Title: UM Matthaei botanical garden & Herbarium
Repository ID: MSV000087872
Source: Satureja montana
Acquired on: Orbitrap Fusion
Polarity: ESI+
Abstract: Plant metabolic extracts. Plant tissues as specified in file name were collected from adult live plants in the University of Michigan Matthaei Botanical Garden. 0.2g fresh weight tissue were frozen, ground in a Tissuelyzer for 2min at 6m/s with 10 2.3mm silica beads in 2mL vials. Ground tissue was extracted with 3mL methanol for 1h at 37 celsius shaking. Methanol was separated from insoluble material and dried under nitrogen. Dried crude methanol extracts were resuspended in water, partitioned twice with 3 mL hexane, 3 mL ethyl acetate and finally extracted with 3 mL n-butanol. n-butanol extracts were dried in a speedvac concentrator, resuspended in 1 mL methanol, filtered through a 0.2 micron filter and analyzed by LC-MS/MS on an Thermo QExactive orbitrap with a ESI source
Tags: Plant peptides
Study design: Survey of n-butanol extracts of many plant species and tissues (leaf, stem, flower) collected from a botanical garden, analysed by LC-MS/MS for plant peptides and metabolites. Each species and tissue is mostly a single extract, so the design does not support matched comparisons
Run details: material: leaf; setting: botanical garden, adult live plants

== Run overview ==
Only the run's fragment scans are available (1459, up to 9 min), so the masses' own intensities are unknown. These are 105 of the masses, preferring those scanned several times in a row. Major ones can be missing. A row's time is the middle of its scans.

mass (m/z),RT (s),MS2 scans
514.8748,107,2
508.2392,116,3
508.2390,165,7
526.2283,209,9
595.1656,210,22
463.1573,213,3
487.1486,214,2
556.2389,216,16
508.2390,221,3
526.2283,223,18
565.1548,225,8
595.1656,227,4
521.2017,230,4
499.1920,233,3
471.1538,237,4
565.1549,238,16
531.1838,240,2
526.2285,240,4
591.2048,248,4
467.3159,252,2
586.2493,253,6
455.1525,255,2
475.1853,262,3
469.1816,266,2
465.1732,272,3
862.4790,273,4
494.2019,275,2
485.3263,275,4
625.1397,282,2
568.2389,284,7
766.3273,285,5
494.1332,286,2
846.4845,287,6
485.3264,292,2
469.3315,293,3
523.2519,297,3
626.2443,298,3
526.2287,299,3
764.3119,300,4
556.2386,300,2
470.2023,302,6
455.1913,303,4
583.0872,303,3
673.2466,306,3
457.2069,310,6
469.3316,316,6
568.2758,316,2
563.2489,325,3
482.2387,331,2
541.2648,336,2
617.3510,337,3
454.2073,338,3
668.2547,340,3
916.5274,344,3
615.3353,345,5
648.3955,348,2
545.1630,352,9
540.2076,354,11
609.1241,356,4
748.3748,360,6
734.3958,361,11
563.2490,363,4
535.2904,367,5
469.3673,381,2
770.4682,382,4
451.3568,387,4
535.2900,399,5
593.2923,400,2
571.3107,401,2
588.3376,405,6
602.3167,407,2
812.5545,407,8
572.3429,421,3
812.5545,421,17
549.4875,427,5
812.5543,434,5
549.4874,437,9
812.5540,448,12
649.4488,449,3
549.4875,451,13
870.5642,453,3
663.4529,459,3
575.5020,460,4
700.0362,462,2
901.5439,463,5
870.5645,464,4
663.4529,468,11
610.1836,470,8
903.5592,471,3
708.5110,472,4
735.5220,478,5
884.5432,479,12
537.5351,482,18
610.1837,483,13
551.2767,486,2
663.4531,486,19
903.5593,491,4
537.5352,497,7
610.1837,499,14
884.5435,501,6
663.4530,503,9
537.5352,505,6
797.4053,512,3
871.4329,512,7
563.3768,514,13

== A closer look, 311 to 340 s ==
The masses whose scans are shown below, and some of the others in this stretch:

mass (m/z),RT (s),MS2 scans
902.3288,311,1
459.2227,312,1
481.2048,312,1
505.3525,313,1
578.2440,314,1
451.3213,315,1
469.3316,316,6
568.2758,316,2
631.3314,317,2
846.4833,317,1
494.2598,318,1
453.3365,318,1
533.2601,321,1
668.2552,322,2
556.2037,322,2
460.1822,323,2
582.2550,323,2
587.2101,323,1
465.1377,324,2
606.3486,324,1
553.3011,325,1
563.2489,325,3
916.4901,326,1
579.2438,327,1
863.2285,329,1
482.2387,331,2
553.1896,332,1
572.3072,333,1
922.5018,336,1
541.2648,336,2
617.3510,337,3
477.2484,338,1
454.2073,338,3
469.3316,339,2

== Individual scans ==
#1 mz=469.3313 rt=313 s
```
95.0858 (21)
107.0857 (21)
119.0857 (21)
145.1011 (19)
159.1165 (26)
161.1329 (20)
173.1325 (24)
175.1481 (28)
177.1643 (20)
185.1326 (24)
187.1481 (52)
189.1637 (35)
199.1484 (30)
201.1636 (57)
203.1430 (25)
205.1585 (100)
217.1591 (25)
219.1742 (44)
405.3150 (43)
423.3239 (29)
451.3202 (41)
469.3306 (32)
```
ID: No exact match. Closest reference: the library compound, C=C(C)C1CCC2(C(=O)O)CCC3(C)C(CCC4C5(C)CCC(=O)C(C)(C)C5C(O)CC43C)C12 ([M+H]+ 471.3469), shifted by -2.0157 (-H2). That gives C30H44O4 ([M+H]+). Probably two fewer hydrogens (one more ring or double bond); the site is not known. Treat the relationship as a lead only.
Peak assignments: 469.3306: C30H45O4+ precursor; 451.3202: C30H43O3+ (loss of H2O); 405.3150: C29H41O+ (loss of CH2O2 + H2O); 219.1742: C15H23O+; 217.1591: C15H21O+; 205.1585: C14H21O+; 203.1430: C14H19O+; 201.1636: C15H21+; 199.1484: C15H19+; 189.1637: C14H21+; 187.1481: C14H19+; 185.1326: C14H17+; 177.1643: C13H21+; 175.1481: C13H19+; 173.1325: C13H17+; 161.1329: C12H17+; 159.1165: C12H15+; 145.1011: C11H13+; 119.0857: C9H11+; 107.0857: C8H11+; 95.0858: C7H11+

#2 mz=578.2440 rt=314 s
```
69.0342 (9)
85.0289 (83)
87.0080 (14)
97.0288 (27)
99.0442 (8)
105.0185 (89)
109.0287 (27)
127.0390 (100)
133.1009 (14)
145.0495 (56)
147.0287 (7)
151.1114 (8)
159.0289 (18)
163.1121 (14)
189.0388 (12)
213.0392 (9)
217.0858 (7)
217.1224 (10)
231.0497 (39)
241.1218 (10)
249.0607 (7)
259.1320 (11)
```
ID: Likely formula C25H36O14 ([M+NH4]+, ion C25H40NO14+). (p = 0.99). Likely class: Organooxygen compounds.
Peak assignments: 259.1320: C16H19O3+; 249.0607: C9H13O8+; 241.1218: C16H17O2+; 231.0497: C9H11O7+; 217.1224: C14H17O2+; 217.0858: C13H13O3+; 213.0392: C9H9O6+; 189.0388: C7H9O6+; 163.1121: C11H15O+; 159.0289: C6H7O5+; 151.1114: C10H15O+; 147.0287: C5H7O5+; 145.0495: C6H9O4+; 133.1009: C10H13+; 127.0390: C6H7O3+; 109.0287: C6H5O2+; 105.0185: C3H5O4+; 99.0442: C5H7O2+; 97.0288: C5H5O2+; 87.0080: C3H3O3+; 85.0289: C4H5O2+; 69.0342: C4H5O+

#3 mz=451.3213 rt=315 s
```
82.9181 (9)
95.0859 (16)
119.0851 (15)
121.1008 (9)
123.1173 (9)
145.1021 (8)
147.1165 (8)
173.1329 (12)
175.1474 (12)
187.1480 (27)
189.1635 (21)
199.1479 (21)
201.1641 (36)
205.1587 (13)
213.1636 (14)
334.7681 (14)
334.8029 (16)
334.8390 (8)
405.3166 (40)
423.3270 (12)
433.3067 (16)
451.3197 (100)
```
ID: Comes out with scan 1, and together they fit one molecule, C30H44O4, as [M+H]+ there and [M+H-H2O]+ here. That would make the ion C30H43O3+.
Peak assignments: 451.3197: C30H43O3+ precursor; 423.3270: C29H43O2+ (loss of CO); 405.3166: C29H41O+ (loss of CH2O2); 213.1636: C16H21+; 205.1587: C14H21O+; 201.1641: C15H21+; 199.1479: C15H19+; 189.1635: C14H21+; 187.1480: C14H19+; 175.1474: C13H19+; 173.1329: C13H17+; 147.1165: C11H15+; 145.1021: C11H13+; 123.1173: C9H15+; 121.1008: C9H13+; 119.0851: C9H11+; 95.0859: C7H11+

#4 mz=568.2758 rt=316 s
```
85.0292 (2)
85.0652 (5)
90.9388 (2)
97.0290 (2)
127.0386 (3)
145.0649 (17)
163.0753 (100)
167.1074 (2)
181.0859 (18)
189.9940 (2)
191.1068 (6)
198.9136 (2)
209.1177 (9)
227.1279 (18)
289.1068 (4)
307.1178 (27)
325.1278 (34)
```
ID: Likely formula C28H38O11 ([M+NH4]+, ion C28H42NO11+). (p = 0.98).
Peak assignments: 325.1278: C16H21O7+; 307.1178: C16H19O6+; 227.1279: C12H19O4+; 209.1177: C12H17O3+; 191.1068: C12H15O2+; 181.0859: C10H13O3+; 163.0753: C10H11O2+; 145.0649: C10H9O+; 85.0652: C5H9O+

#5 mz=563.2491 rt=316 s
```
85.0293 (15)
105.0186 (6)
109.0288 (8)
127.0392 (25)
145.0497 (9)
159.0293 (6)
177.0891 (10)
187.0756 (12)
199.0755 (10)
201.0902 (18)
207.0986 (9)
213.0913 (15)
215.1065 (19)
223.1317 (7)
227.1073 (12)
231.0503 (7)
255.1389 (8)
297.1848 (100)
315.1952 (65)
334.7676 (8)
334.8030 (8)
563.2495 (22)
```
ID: Likely formula C29H38O11 ([M+H]+, ion C29H39O11+). (p = 0.84). Likely class: Prenol lipids.
Peak assignments: 563.2495: C29H39O11+ precursor; 315.1952: C20H27O3+; 297.1848: C20H25O2+; 255.1389: C17H19O2+; 231.0503: C9H11O7+; 227.1073: C15H15O2+; 215.1065: C14H15O2+; 213.0913: C14H13O2+; 201.0902: C13H13O2+; 199.0755: C13H11O2+; 187.0756: C12H11O2+; 159.0293: C6H7O5+; 145.0497: C6H9O4+; 127.0392: C6H7O3+; 109.0288: C6H5O2+; 105.0186: C3H5O4+; 85.0293: C4H5O2+

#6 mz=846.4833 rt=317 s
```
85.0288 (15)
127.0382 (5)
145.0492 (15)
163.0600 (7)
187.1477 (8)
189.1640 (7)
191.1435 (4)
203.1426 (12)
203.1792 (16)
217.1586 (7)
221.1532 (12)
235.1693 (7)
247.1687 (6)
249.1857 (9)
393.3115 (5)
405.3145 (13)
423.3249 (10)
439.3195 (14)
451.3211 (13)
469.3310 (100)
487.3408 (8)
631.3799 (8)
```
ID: Likely formula C42H68O16 ([M+NH4]+, ion C42H72NO16+). (p = 0.99).
Structure candidates for C42H68O16 [M+NH4]+, most likely first: Centellasaponin B, CC1CCC2(C(=O)OC3OC(COC4OC(CO)C(O)C(O)C4O)C(O)C(O)C3O)CCC3(C)C(=CCC4C5(C)CC(O)C(O)C(C)(CO)C5C(O)CC43C)C2C1C, p=0.08; CC1(C)CCC2(C(=O)O)CCC3(C)C(=CCC4C5(C)CC(O)C(OC6OC(CO)C(O)C(OC7OC(CO)C(O)C(O)C7O)C6O)C(C)(CO)C5C(O)CC43C)C2C1, p=0.05; CC1(C)CCC2(C(=O)OC3OC(CO)C(O)C(O)C3OC3OC(CO)C(O)C(O)C3O)CCC3(C)C(=CCC4C5(C)CC(O)C(O)C(C)(CO)C5CCC43C)C2C1O, p=0.04; not listed, p=0.83
Peak assignments: 487.3408: C30H47O5+; 469.3310: C30H45O4+; 451.3211: C30H43O3+; 439.3195: C29H43O3+; 423.3249: C29H43O2+; 405.3145: C29H41O+; 249.1857: C16H25O2+; 247.1687: C16H23O2+; 235.1693: C15H23O2+; 221.1532: C14H21O2+; 217.1586: C15H21O+; 203.1792: C15H23+; 203.1426: C14H19O+; 191.1435: C13H19O+; 189.1640: C14H21+; 187.1477: C14H19+; 163.0600: C6H11O5+; 145.0492: C6H9O4+; 127.0382: C6H7O3+; 85.0288: C4H5O2+

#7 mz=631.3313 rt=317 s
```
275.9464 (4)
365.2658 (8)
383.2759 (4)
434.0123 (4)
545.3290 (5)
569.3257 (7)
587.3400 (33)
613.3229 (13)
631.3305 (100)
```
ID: Likely formula C29H52O13 ([M+Na]+, ion C29H52NaO13+). (p = 0.81).
Peak assignments: 631.3305: C29H52NaO13+ precursor; 613.3229: C29H50NaO12+ (loss of H2O); 587.3400: C28H52NaO11+ (loss of CO2); 545.3290: C26H50NaO10+ (loss of C3H2O3); 383.2759: C20H40NaO5+; 365.2658: C20H38NaO4+

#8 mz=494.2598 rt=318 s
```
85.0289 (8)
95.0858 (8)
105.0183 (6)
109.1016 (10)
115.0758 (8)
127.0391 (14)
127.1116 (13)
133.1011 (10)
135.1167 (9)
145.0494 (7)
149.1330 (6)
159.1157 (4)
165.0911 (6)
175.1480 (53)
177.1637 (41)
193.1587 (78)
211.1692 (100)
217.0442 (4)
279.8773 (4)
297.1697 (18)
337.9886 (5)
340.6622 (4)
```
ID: Likely formula C22H36O11 ([M+NH4]+, ion C22H40NO11+). (p = 0.89).
Peak assignments: 297.1697: C16H25O5+ (loss of C6H15NO6); 211.1692: C13H23O2+; 193.1587: C13H21O+; 177.1637: C13H21+; 175.1480: C13H19+; 165.0911: C10H13O2+; 149.1330: C11H17+; 145.0494: C6H9O4+; 135.1167: C10H15+; 133.1011: C10H13+; 127.1116: C8H15O+; 127.0391: C6H7O3+; 115.0758: C6H11O2+; 109.1016: C8H13+; 105.0183: C3H5O4+; 95.0858: C7H11+; 85.0289: C4H5O2+

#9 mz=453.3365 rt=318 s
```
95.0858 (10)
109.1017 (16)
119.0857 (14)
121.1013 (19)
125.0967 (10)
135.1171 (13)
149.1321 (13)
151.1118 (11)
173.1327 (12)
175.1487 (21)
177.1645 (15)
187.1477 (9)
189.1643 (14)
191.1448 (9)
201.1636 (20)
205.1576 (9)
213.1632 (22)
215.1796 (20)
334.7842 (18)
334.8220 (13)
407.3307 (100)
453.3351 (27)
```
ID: Composition C30H45O3+; not identified further. (p = 1.00). Likely class: Prenol lipids.
Peak assignments: 453.3351: C30H45O3+ precursor; 407.3307: C29H43O+ (loss of CH2O2); 215.1796: C16H23+; 213.1632: C16H21+; 201.1636: C15H21+; 189.1643: C14H21+; 187.1477: C14H19+; 177.1645: C13H21+; 175.1487: C13H19+; 173.1327: C13H17+; 151.1118: C10H15O+; 149.1321: C11H17+; 135.1171: C10H15+; 125.0967: C8H13O+; 121.1013: C9H13+; 119.0857: C9H11+; 109.1017: C8H13+; 95.0858: C7H11+

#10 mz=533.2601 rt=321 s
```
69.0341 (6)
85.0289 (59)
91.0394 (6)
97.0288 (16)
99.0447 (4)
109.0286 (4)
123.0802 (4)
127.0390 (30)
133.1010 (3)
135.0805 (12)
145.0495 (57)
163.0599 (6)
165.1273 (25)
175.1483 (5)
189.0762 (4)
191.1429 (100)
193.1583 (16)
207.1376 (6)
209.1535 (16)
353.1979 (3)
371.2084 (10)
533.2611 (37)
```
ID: Composition C25H41O12+; not identified further. (p = 0.98).
Peak assignments: 533.2611: C25H41O12+ precursor; 371.2084: C19H31O7+ (loss of C6H10O5); 209.1535: C13H21O2+; 207.1376: C13H19O2+; 193.1583: C13H21O+; 191.1429: C13H19O+; 175.1483: C13H19+; 165.1273: C11H17O+; 163.0599: C6H11O5+; 145.0495: C6H9O4+; 135.0805: C9H11O+; 127.0390: C6H7O3+; 109.0286: C6H5O2+; 97.0288: C5H5O2+; 91.0394: C3H7O3+; 85.0289: C4H5O2+; 69.0341: C4H5O+

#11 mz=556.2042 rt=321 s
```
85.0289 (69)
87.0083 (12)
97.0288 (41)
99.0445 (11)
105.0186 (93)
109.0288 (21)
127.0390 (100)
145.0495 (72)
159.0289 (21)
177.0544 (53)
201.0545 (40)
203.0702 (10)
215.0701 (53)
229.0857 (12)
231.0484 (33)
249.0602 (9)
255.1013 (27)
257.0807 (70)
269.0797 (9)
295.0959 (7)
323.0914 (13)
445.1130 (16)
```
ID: Likely formula C25H30O13 ([M+NH4]+, ion C25H34NO13+). (p = 0.98).
Peak assignments: 445.1130: C22H21O10+; 295.0959: C18H15O4+; 269.0797: C16H13O4+; 257.0807: C15H13O4+; 255.1013: C16H15O3+; 249.0602: C9H13O8+; 229.0857: C14H13O3+; 215.0701: C13H11O3+; 203.0702: C12H11O3+; 201.0545: C12H9O3+; 177.0544: C10H9O3+; 159.0289: C6H7O5+; 145.0495: C6H9O4+; 127.0390: C6H7O3+; 109.0288: C6H5O2+; 105.0186: C3H5O4+; 99.0445: C5H7O2+; 97.0288: C5H5O2+; 87.0083: C3H3O3+; 85.0289: C4H5O2+

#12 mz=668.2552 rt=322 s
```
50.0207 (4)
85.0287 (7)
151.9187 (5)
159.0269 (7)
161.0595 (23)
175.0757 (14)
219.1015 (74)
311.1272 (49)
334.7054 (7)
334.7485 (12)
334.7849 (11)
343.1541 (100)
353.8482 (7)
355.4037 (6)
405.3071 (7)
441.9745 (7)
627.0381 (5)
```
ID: Best ion formula, uncertain: C31H42NO15+. (p = 0.75).
Peak assignments: 343.1541: C20H23O5+; 311.1272: C19H19O4+; 219.1015: C13H15O3+; 175.0757: C11H11O2+; 161.0595: C10H9O2+; 85.0287: C4H5O2+

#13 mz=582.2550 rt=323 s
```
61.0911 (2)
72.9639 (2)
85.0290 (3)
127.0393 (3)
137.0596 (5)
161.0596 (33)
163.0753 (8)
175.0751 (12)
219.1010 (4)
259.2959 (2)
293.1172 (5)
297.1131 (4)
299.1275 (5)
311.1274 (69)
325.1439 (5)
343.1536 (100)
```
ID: Likely formula C28H36O12 ([M+NH4]+, ion C28H40NO12+). (p = 0.99).
Peak assignments: 343.1536: C20H23O5+; 325.1439: C20H21O4+; 311.1274: C19H19O4+; 299.1275: C18H19O4+; 297.1131: C18H17O4+; 293.1172: C19H17O3+; 175.0751: C11H11O2+; 163.0753: C10H11O2+; 161.0596: C10H9O2+; 137.0596: C8H9O2+

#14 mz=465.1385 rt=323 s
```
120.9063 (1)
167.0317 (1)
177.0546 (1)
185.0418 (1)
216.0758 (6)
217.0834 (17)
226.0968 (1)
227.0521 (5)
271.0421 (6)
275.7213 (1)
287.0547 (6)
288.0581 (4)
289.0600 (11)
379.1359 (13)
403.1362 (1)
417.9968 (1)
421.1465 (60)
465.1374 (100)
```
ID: Likely formula C20H26O11 ([M+Na]+, ion C20H26NaO11+). (p = 0.95).
Structure candidates for C20H26O11 [M+Na]+, most likely first: CC=Cc1cc(OC)c(OC2OC(COC(=O)CC(=O)O)C(O)C(O)C2O)c(OC)c1 (in silico), p=0.18; not listed, p=0.82
Peak assignments: 465.1374: C20H26NaO11+ precursor; 421.1465: C19H26NaO9+ (loss of CO2); 379.1359: C17H24NaO8+ (loss of C3H2O3); 271.0421: C9H12NaO8+ (loss of C11H14O3); 227.0521: C8H12NaO6+; 217.0834: C11H14NaO3+; 216.0758: C11H13NaO3+•

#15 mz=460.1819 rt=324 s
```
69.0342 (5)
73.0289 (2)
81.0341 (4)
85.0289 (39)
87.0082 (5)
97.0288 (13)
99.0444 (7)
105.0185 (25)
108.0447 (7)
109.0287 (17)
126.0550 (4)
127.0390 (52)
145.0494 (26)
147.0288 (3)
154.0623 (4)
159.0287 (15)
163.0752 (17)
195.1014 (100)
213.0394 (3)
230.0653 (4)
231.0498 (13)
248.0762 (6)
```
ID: Appears at about the same time as scan 14, and the two masses fit one molecule, C20H26O11, as [M+Na]+ there and [M+NH4]+ here. So this ion is probably C20H30NO11+.
Structure candidates for C20H26O11 [M+NH4]+, most likely first: C=CCc1cc(OC)c(OC2OC(COC(=O)CC(=O)O)C(O)C(O)C2O)c(OC)c1 (in silico), p=0.11; not listed, p=0.89
Peak assignments: 248.0762: C9H14NO7+; 231.0498: C9H11O7+; 195.1014: C11H15O3+; 163.0752: C10H11O2+; 159.0287: C6H7O5+; 145.0494: C6H9O4+; 127.0390: C6H7O3+; 109.0287: C6H5O2+; 105.0185: C3H5O4+; 99.0444: C5H7O2+; 97.0288: C5H5O2+; 87.0082: C3H3O3+; 85.0289: C4H5O2+; 81.0341: C5H5O+; 69.0342: C4H5O+

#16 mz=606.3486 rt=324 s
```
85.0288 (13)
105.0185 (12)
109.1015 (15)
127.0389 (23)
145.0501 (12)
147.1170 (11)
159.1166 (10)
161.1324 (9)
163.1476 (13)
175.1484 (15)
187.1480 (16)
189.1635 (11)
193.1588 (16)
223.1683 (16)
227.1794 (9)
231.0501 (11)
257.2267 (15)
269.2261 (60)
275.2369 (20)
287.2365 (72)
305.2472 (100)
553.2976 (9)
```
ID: Likely formula C29H48O12 ([M+NH4]+, ion C29H52NO12+). (p = 0.98). Likely class: Prenol lipids.
Peak assignments: 305.2472: C20H33O2+; 287.2365: C20H31O+; 275.2369: C19H31O+; 269.2261: C20H29+; 257.2267: C19H29+; 231.0501: C9H11O7+; 227.1794: C17H23+; 223.1683: C14H23O2+; 193.1588: C13H21O+; 189.1635: C14H21+; 187.1480: C14H19+; 175.1484: C13H19+; 163.1476: C12H19+; 161.1324: C12H17+; 159.1166: C12H15+; 147.1170: C11H15+; 145.0501: C6H9O4+; 127.0389: C6H7O3+; 109.1015: C8H13+; 105.0185: C3H5O4+; 85.0288: C4H5O2+

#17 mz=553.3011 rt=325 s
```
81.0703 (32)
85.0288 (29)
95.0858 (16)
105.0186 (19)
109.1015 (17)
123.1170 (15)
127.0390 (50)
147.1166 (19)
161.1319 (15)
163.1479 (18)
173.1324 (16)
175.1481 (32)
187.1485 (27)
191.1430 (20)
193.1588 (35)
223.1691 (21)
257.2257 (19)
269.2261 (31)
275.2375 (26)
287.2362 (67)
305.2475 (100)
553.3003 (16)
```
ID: Elutes with scan 16, and together they fit one molecule, C29H48O12, as [M+NH4]+ there and [M+H-2H2O]+ here. So this ion is probably C29H45O10+.
Peak assignments: 553.3003: C29H45O10+ precursor; 305.2475: C20H33O2+; 287.2362: C20H31O+; 275.2375: C19H31O+; 269.2261: C20H29+; 257.2257: C19H29+; 223.1691: C14H23O2+; 193.1588: C13H21O+; 191.1430: C13H19O+; 187.1485: C14H19+; 175.1481: C13H19+; 173.1324: C13H17+; 163.1479: C12H19+; 161.1319: C12H17+; 147.1166: C11H15+; 127.0390: C6H7O3+; 123.1170: C9H15+; 109.1015: C8H13+; 105.0186: C3H5O4+; 95.0858: C7H11+; 85.0288: C4H5O2+; 81.0703: C6H9+

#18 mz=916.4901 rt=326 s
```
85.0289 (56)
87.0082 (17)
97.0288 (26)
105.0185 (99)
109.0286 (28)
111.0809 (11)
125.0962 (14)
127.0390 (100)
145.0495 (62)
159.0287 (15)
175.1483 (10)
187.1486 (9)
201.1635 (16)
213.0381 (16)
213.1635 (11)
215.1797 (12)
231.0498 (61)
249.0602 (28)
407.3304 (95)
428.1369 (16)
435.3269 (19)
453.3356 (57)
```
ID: Likely formula C45H70O18 ([M+NH4]+, ion C45H74NO18+). (p = 0.97).
Peak assignments: 453.3356: C30H45O3+; 435.3269: C30H43O2+; 407.3304: C29H43O+; 249.0602: C9H13O8+; 231.0498: C9H11O7+; 215.1797: C16H23+; 213.1635: C16H21+; 201.1635: C15H21+; 187.1486: C14H19+; 175.1483: C13H19+; 159.0287: C6H7O5+; 145.0495: C6H9O4+; 127.0390: C6H7O3+; 125.0962: C8H13O+; 111.0809: C7H11O+; 109.0286: C6H5O2+; 105.0185: C3H5O4+; 97.0288: C5H5O2+; 87.0082: C3H3O3+; 85.0289: C4H5O2+

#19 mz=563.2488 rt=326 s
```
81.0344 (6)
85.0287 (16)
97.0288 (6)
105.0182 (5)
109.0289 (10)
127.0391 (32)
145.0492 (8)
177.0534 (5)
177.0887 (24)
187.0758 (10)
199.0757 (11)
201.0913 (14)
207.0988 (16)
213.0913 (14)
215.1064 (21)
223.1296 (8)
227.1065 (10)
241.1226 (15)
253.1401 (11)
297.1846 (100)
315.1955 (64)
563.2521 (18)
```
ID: Likely formula C29H38O11 ([M+H]+, ion C29H39O11+). (p = 0.83). Likely class: Prenol lipids.
Peak assignments: 563.2521: C29H39O11+ precursor; 315.1955: C20H27O3+; 297.1846: C20H25O2+; 241.1226: C16H17O2+; 227.1065: C15H15O2+; 215.1064: C14H15O2+; 213.0913: C14H13O2+; 201.0913: C13H13O2+; 199.0757: C13H11O2+; 187.0758: C12H11O2+; 145.0492: C6H9O4+; 127.0391: C6H7O3+; 109.0289: C6H5O2+; 105.0182: C3H5O4+; 97.0288: C5H5O2+; 85.0287: C4H5O2+; 81.0344: C5H5O+

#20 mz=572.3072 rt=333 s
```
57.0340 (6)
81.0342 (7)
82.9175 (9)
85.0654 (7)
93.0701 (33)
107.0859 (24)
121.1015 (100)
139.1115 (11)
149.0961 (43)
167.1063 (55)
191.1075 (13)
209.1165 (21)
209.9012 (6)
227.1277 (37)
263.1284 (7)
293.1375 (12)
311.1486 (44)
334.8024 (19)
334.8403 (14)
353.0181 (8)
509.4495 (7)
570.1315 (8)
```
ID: Likely formula C28H42O11 ([M+NH4]+, ion C28H46NO11+). (p = 0.96).
Peak assignments: 311.1486: C16H23O6+; 293.1375: C16H21O5+; 263.1284: C15H19O4+; 227.1277: C12H19O4+; 209.1165: C12H17O3+; 191.1075: C12H15O2+; 167.1063: C10H15O2+; 149.0961: C10H13O+; 139.1115: C9H15O+; 121.1015: C9H13+; 107.0859: C8H11+; 93.0701: C7H9+; 85.0654: C5H9O+; 81.0342: C5H5O+; 57.0340: C3H5O+

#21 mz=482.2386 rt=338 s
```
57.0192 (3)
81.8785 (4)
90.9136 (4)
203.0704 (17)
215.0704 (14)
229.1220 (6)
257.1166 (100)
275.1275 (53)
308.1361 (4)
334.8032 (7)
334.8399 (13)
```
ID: Composition C24H36NO9+; not identified further. (p = 0.91).
Peak assignments: 275.1275: C16H19O4+; 257.1166: C16H17O3+; 229.1220: C15H17O2+; 215.0704: C13H11O3+; 203.0704: C12H11O3+

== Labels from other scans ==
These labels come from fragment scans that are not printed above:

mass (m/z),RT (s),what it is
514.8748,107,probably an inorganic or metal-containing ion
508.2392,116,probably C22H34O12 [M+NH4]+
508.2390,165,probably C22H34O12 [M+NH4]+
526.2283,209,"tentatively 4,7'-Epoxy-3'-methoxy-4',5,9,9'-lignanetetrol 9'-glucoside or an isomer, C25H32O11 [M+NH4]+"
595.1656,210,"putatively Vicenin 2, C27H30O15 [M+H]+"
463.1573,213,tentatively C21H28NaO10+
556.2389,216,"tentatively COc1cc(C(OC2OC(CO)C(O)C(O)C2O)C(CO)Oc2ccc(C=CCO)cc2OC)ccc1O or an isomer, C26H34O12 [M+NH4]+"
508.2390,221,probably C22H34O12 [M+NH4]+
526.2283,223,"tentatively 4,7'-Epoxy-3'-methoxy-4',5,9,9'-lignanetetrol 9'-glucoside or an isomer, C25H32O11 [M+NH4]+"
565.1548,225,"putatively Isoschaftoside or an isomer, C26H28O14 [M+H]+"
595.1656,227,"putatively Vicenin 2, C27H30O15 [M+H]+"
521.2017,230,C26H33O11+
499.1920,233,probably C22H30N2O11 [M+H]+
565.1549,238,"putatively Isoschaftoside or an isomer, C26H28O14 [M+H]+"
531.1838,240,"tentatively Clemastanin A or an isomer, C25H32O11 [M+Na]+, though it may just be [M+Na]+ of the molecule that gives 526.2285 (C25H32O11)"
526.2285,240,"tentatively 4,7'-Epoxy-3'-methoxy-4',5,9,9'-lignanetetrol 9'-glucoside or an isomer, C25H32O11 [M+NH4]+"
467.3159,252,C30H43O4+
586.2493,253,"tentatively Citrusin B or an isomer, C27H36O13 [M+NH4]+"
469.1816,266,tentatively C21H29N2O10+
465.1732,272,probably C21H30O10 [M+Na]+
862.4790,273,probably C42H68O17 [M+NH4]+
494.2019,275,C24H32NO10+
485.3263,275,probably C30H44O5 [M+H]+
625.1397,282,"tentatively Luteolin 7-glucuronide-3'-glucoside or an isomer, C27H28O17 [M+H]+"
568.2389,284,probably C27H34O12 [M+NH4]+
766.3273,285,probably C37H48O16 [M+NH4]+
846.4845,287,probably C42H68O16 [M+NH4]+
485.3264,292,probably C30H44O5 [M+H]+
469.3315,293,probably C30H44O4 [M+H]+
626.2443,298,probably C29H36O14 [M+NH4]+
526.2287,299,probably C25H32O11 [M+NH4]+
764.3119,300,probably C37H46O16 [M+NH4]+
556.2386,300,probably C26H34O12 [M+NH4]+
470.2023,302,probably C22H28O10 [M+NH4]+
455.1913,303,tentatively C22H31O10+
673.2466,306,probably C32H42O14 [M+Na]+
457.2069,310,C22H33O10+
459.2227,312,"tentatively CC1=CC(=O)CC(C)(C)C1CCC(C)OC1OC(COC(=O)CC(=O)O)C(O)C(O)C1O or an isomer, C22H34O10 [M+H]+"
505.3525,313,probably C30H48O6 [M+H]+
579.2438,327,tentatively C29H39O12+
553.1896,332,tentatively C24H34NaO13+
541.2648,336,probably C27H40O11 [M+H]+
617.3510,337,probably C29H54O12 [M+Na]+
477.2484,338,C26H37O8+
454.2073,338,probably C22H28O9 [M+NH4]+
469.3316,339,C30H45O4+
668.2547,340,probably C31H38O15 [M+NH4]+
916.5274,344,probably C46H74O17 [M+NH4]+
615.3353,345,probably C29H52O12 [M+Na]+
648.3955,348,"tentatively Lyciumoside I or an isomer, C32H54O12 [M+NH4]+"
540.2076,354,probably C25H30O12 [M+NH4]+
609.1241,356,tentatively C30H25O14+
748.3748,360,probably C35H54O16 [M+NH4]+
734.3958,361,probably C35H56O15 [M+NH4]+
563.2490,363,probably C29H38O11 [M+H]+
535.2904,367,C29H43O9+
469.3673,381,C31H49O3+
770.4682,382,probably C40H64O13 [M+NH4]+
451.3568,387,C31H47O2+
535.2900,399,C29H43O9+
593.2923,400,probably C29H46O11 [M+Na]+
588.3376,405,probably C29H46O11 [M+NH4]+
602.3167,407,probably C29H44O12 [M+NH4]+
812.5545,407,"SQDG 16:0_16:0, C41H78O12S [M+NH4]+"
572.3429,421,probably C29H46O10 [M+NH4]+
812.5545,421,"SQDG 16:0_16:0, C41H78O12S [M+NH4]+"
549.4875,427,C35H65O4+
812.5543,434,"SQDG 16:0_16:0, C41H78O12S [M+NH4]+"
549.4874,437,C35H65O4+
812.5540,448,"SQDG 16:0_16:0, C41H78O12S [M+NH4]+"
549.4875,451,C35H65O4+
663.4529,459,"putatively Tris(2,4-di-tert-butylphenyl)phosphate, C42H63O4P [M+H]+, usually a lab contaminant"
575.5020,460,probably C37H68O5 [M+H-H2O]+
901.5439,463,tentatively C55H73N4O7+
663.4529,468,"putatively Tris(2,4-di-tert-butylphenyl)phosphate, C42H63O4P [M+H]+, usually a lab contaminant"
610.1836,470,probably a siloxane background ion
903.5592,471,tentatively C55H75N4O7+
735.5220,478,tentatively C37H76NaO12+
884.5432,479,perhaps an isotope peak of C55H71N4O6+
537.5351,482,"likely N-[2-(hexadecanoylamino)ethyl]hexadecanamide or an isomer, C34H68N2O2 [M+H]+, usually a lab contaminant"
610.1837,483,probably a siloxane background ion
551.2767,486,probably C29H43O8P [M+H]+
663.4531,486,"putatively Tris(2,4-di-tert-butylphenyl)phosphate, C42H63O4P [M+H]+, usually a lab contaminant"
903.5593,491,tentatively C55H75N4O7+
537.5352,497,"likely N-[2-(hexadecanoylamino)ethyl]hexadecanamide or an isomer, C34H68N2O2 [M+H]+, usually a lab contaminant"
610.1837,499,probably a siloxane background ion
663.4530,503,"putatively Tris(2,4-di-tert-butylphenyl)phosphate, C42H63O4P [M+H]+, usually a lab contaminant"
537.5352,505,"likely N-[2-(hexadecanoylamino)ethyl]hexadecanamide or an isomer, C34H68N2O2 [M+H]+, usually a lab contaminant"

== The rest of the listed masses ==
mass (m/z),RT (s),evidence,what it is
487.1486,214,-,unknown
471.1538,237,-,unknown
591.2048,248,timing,probably [M+Na]+ of the molecule that gives 586.2493 (tentatively Citrusin B or an isomer)
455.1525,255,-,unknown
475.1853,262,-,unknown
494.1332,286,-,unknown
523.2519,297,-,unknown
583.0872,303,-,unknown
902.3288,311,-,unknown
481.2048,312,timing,probably [M+Na]+ of the molecule that gives 459.2227 (C22H34O10)
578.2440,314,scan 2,probably C25H36O14 [M+NH4]+
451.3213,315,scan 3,C30H43O3+
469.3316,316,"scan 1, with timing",probably [M+H-2H2O]+ of the molecule that gives 505.3525 (C30H48O6)
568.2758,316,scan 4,probably C28H38O11 [M+NH4]+
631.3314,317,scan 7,probably C29H52O13 [M+Na]+
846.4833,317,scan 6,probably C42H68O16 [M+NH4]+
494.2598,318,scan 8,probably C22H36O11 [M+NH4]+
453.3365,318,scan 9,C30H45O3+
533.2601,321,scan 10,C25H41O12+
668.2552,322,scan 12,tentatively C31H42NO15+
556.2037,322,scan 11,probably C25H30O13 [M+NH4]+
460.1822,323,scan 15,probably C20H26O11 [M+NH4]+
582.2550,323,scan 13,probably C28H36O12 [M+NH4]+
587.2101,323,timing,probably [M+Na]+ of the molecule that gives 582.2550 (C28H36O12)
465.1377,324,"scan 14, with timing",probably [M+Na]+ of the molecule that gives 460.1822 (C20H26O11)
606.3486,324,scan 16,probably C29H48O12 [M+NH4]+
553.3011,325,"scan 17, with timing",probably [M+H-2H2O]+ of the molecule that gives 606.3486 (C29H48O12)
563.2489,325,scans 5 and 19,probably C29H38O11 [M+H]+
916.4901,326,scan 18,probably C45H70O18 [M+NH4]+
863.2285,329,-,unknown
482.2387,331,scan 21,C24H36NO9+
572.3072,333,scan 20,probably C28H42O11 [M+NH4]+
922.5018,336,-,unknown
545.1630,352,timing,probably [M+Na]+ of the molecule that gives 540.2076 (C25H30O12)
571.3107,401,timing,probably [M+H]+ of the molecule that gives 588.3376 (C29H46O11)
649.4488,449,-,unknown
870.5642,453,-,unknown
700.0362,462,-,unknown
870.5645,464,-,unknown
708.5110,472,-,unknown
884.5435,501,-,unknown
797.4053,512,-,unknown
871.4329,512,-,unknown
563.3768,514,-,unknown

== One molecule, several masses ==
- At 253 s, 2 masses probably come from one molecule, tentatively Citrusin B or an isomer (C27H36O13): 586.2493 [M+NH4]+ and 591.2048 [M+Na]+.
- At 312 s, 2 masses probably come from one molecule, tentatively CC1=CC(=O)CC(C)(C)C1CCC(C)OC1OC(COC(=O)CC(=O)O)C(O)C(O)C1O or an isomer (C22H34O10): 459.2227 [M+H]+ and 481.2048 [M+Na]+.
- At 313 s, 2 masses probably come from one molecule, C30H48O6: 505.3525 [M+H]+ and 469.3316 [M+H-2H2O]+.
- At 323 s, 2 masses probably come from one molecule, C20H26O11: 460.1822 [M+NH4]+ and 465.1377 [M+Na]+.
- At 323 s, 2 masses probably come from one molecule, C28H36O12: 582.2550 [M+NH4]+ and 587.2101 [M+Na]+.
- At 324 s, 2 masses probably come from one molecule, C29H48O12: 606.3486 [M+NH4]+ and 553.3011 [M+H-2H2O]+.
- At 354 s, 2 masses probably come from one molecule, C25H30O12: 540.2076 [M+NH4]+ and 545.1630 [M+Na]+.
- At 405 s, 2 masses probably come from one molecule, C29H46O11: 588.3376 [M+NH4]+ and 571.3107 [M+H]+.